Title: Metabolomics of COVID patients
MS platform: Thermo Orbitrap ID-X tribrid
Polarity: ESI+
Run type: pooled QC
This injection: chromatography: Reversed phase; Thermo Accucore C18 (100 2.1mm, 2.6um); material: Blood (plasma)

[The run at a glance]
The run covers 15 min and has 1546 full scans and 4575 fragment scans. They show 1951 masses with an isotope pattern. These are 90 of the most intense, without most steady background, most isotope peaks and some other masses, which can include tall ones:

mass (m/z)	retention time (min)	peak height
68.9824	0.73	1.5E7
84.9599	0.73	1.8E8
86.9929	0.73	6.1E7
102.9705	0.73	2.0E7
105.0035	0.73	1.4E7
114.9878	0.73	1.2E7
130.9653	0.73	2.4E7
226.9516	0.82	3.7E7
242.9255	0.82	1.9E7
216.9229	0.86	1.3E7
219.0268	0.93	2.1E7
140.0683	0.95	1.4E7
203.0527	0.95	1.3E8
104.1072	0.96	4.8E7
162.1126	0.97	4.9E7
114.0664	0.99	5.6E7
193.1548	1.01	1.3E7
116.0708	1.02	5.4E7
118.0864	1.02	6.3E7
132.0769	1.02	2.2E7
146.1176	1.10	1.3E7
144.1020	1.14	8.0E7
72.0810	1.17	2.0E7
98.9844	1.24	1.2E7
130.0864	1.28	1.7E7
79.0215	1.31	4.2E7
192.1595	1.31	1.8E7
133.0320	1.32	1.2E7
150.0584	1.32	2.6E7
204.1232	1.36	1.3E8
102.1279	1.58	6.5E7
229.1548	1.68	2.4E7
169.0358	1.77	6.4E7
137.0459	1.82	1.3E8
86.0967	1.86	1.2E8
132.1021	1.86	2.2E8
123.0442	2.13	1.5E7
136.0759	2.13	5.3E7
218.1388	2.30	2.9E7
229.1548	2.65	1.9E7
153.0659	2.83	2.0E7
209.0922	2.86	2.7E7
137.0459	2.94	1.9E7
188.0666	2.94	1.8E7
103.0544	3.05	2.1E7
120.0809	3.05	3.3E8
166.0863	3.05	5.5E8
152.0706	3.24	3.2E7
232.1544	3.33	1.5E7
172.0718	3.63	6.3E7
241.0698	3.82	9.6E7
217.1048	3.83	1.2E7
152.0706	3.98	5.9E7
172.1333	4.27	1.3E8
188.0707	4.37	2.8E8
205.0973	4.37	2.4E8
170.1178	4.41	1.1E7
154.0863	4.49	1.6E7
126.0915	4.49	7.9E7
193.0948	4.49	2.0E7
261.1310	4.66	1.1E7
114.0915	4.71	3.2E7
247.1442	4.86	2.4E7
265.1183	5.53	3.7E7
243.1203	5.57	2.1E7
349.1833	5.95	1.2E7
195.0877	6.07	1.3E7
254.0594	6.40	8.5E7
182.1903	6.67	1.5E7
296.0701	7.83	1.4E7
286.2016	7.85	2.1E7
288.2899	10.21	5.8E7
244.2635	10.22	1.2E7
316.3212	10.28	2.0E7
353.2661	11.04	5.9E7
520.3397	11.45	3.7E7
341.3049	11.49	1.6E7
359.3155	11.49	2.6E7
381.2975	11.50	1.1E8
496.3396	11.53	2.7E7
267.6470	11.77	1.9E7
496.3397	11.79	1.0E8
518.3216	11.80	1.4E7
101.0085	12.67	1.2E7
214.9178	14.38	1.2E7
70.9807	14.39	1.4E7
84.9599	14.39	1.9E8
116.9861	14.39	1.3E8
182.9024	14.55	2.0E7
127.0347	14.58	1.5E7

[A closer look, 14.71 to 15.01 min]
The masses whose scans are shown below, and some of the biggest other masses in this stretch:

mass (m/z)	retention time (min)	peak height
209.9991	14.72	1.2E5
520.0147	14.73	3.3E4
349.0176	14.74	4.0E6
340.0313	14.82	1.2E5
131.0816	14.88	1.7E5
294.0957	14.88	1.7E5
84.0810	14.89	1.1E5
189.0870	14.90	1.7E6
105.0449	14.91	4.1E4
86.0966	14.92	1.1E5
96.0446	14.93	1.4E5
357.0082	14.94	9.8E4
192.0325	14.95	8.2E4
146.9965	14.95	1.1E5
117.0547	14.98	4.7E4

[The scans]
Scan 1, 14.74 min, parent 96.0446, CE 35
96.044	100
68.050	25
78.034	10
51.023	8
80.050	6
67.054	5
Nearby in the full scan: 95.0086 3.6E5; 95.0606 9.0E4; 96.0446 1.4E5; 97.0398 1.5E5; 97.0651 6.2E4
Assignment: Ion formula C5H6NO+; adduct and structure open. (p = 1.00).
Peaks: 51.023 = C4H3+; 68.050 = C4H6N+; 78.034 = C5H4N+; 96.044 = precursor

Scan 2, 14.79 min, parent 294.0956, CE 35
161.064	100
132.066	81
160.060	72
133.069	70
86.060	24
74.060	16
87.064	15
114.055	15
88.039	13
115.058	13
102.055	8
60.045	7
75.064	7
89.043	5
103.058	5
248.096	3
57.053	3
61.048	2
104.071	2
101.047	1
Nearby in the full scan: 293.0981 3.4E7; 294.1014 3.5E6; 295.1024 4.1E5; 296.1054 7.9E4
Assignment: By mass alone: 160.060 C6H10NO4+, 132.066 C5H10NO3+, 114.055 C5H8NO2+, 102.055 C4H8NO2+, 88.039 C3H6NO2+, 86.060 C4H8NO+, 74.060 C3H8NO+, 60.045 C2H6NO+. The spectrum may be mixed.

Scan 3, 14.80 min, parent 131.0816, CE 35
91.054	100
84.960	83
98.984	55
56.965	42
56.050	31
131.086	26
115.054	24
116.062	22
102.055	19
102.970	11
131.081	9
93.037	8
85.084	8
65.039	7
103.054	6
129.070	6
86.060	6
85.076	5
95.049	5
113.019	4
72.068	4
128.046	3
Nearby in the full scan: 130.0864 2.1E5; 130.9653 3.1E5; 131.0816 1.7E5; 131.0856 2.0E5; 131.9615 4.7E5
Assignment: Ion C5H11N2O2+, likely [M+H]+ of C5H10N2O2; structure open. Some main peaks are unassigned, so the spectrum may be mixed. The spectrum may be mixed.

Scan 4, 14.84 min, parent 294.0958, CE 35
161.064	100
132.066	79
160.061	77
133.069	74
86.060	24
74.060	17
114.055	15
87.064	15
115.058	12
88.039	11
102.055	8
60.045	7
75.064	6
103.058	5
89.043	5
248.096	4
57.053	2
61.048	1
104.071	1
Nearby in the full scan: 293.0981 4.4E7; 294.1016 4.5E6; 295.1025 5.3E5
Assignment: By mass alone: 160.061 C6H10NO4+, 132.066 C5H10NO3+, 114.055 C5H8NO2+, 102.055 C4H8NO2+, 88.039 C3H6NO2+, 86.060 C4H8NO+, 74.060 C3H8NO+, 60.045 C2H6NO+. The spectrum may be mixed.

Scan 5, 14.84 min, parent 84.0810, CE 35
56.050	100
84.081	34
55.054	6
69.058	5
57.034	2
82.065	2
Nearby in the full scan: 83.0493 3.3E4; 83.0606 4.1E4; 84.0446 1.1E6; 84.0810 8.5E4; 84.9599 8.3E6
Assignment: Ion formula C5H10N+; adduct and structure open. (p = 1.00).
Peaks: 55.054 = C4H7+; 56.050 = C3H6N+; 84.081 = precursor

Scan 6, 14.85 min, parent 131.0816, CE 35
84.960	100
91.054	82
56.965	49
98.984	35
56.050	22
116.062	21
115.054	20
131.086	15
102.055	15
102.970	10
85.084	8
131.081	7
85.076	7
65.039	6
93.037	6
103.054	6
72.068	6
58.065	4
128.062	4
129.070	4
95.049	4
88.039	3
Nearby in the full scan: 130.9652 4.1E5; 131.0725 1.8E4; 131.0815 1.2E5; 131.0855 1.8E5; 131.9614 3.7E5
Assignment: Ion C5H11N2O2+, likely [M+H]+ of C5H10N2O2; structure open. Some main peaks are unassigned, so the spectrum may be mixed. The spectrum may be mixed.

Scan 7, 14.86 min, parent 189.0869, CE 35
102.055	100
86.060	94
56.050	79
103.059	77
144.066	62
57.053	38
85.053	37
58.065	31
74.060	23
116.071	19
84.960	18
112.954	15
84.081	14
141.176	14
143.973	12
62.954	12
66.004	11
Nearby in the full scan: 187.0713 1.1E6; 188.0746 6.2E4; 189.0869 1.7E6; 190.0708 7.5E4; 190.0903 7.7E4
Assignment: Ion formula C7H13N2O4+; adduct and structure open. (p = 0.94).
Peaks: 56.050 = C3H6N+; 58.065 = C3H8N+; 74.060 = C3H8NO+; 84.081 = C5H10N+; 86.060 = C4H8NO+; 102.055 = C4H8NO2+; 116.071 = C5H10NO2+; 144.066 = C6H10NO3+

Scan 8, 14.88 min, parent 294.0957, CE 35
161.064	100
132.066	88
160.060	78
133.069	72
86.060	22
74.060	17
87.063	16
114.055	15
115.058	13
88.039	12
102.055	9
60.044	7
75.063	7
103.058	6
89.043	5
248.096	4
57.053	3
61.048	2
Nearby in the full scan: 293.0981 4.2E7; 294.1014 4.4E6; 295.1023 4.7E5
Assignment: By mass alone: 160.060 C6H10NO4+, 132.066 C5H10NO3+, 114.055 C5H8NO2+, 102.055 C4H8NO2+, 88.039 C3H6NO2+, 86.060 C4H8NO+, 74.060 C3H8NO+, 60.044 C2H6NO+. The spectrum may be mixed.

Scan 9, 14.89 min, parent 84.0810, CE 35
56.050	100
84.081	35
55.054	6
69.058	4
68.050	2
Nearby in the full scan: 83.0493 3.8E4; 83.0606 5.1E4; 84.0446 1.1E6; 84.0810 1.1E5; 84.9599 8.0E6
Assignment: Ion formula C5H10N+; adduct and structure open. (p = 1.00).
Peaks: 55.054 = C4H7+; 56.050 = C3H6N+; 84.081 = precursor

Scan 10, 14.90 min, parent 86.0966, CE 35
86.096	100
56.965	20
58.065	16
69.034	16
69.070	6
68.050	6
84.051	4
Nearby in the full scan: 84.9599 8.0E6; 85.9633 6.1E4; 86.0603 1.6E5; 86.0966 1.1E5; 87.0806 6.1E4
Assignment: Best ion formula, uncertain: C5H12N+. The call may need more than this one scan. The spectrum may be mixed.

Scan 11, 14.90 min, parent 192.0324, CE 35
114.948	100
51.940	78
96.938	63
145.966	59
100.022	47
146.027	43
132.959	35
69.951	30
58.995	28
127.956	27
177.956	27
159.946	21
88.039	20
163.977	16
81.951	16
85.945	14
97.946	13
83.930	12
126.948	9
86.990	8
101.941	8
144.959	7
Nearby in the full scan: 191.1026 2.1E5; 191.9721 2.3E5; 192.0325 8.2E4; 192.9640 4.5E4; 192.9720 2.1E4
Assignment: Reads as chromium adduct ion (CrC4H14NO4+). (p = 0.53) The spectrum may be mixed.

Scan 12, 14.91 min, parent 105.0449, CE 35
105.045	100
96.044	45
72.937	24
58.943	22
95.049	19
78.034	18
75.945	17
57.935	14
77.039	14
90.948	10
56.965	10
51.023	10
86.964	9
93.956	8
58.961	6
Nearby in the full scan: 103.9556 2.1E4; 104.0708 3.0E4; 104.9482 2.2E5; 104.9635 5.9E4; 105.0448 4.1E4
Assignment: Precursor loses HCN to 78.034. By mass alone: 78.034 C5H4N+, 77.039 C6H5+, 51.023 C4H3+. The spectrum may be mixed.

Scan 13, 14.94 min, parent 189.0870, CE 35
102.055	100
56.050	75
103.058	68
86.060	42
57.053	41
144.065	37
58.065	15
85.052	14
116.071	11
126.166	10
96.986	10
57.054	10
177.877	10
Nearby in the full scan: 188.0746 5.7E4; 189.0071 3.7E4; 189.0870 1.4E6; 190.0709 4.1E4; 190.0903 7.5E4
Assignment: Ion formula C7H13N2O4+; adduct and structure open. (p = 0.94).
Peaks: 56.050 = C3H6N+; 58.065 = C3H8N+; 86.060 = C4H8NO+; 102.055 = C4H8NO2+; 116.071 = C5H10NO2+; 144.065 = C6H10NO3+

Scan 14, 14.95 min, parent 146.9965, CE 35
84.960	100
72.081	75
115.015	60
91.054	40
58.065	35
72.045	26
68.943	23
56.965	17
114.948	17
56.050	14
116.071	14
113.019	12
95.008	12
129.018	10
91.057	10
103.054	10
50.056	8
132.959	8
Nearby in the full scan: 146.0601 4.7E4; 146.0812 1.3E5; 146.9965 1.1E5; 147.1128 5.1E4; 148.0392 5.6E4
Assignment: Unknown. The spectrum may be mixed.

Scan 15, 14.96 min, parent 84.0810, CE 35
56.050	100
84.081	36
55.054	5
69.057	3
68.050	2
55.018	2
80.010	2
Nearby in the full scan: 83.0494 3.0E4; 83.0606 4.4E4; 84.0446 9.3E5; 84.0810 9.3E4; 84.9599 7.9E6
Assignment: Ion formula C5H10N+; adduct and structure open. (p = 1.00).
Peaks: 55.054 = C4H7+; 56.050 = C3H6N+; 84.081 = precursor

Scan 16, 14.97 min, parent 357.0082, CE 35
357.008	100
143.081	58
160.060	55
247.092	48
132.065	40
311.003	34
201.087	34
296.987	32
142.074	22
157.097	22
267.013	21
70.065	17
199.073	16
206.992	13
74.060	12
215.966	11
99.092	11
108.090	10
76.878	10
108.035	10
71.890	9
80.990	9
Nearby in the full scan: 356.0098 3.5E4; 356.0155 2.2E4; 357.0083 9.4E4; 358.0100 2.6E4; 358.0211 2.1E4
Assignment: Precursor loses CH2O2 to 311.003, C2H4O2 to 296.987. By mass alone: 143.081 C6H11N2O2+, 132.065 C5H10NO3+, 99.092 C5H11N2+, 74.060 C3H8NO+, 70.065 C4H8N+.

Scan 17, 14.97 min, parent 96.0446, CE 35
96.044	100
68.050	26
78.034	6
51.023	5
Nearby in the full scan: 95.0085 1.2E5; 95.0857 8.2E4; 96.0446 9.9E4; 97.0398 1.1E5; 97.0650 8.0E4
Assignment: Ion C5H6NO+, likely [M+H]+ of C5H5NO; structure open. (p = 0.97).
Peaks: 51.023 = C4H3+; 68.050 = C4H6N+; 78.034 = C5H4N+; 96.044 = precursor
Possible structures for C5H5NO [M+H]+ (probability): 3-hydroxypyridine, Oc1cccnc1 (31%); 2-Pyridone, O=c1cccc[nH]1 (11%); 4-Pyridinol, O=c1cc[nH]cc1 (10%); other (48%)

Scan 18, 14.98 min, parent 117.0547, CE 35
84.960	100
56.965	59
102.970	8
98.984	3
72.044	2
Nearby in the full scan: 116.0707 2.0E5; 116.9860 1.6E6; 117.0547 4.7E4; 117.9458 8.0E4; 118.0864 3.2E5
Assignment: Best ion formula, uncertain: C5H9O3+. The call may need more than this one scan. Some main peaks are unassigned, so the spectrum may be mixed. The spectrum may be mixed.

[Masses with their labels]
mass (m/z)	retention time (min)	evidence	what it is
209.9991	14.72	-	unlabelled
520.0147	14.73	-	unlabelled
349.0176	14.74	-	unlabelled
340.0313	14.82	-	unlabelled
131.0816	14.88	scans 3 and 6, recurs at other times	probably C5H10N2O2 [M+H]+ (the spectrum may be mixed) (perhaps background, or a peak's tail)
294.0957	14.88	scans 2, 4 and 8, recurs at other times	unlabelled (perhaps background, or a peak's tail)
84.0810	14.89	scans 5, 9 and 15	C5H10N+
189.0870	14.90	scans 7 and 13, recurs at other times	C7H13N2O4+ (perhaps background, or a peak's tail)
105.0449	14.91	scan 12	unlabelled
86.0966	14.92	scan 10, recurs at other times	tentatively C5H12N+ (the spectrum may be mixed) (perhaps background, or a peak's tail)
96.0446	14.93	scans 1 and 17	probably C5H5NO [M+H]+
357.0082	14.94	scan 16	unlabelled
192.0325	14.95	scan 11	probably a chromium adduct ion
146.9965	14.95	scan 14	unlabelled
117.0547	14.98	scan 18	tentatively C5H9O3+ (the spectrum may be mixed)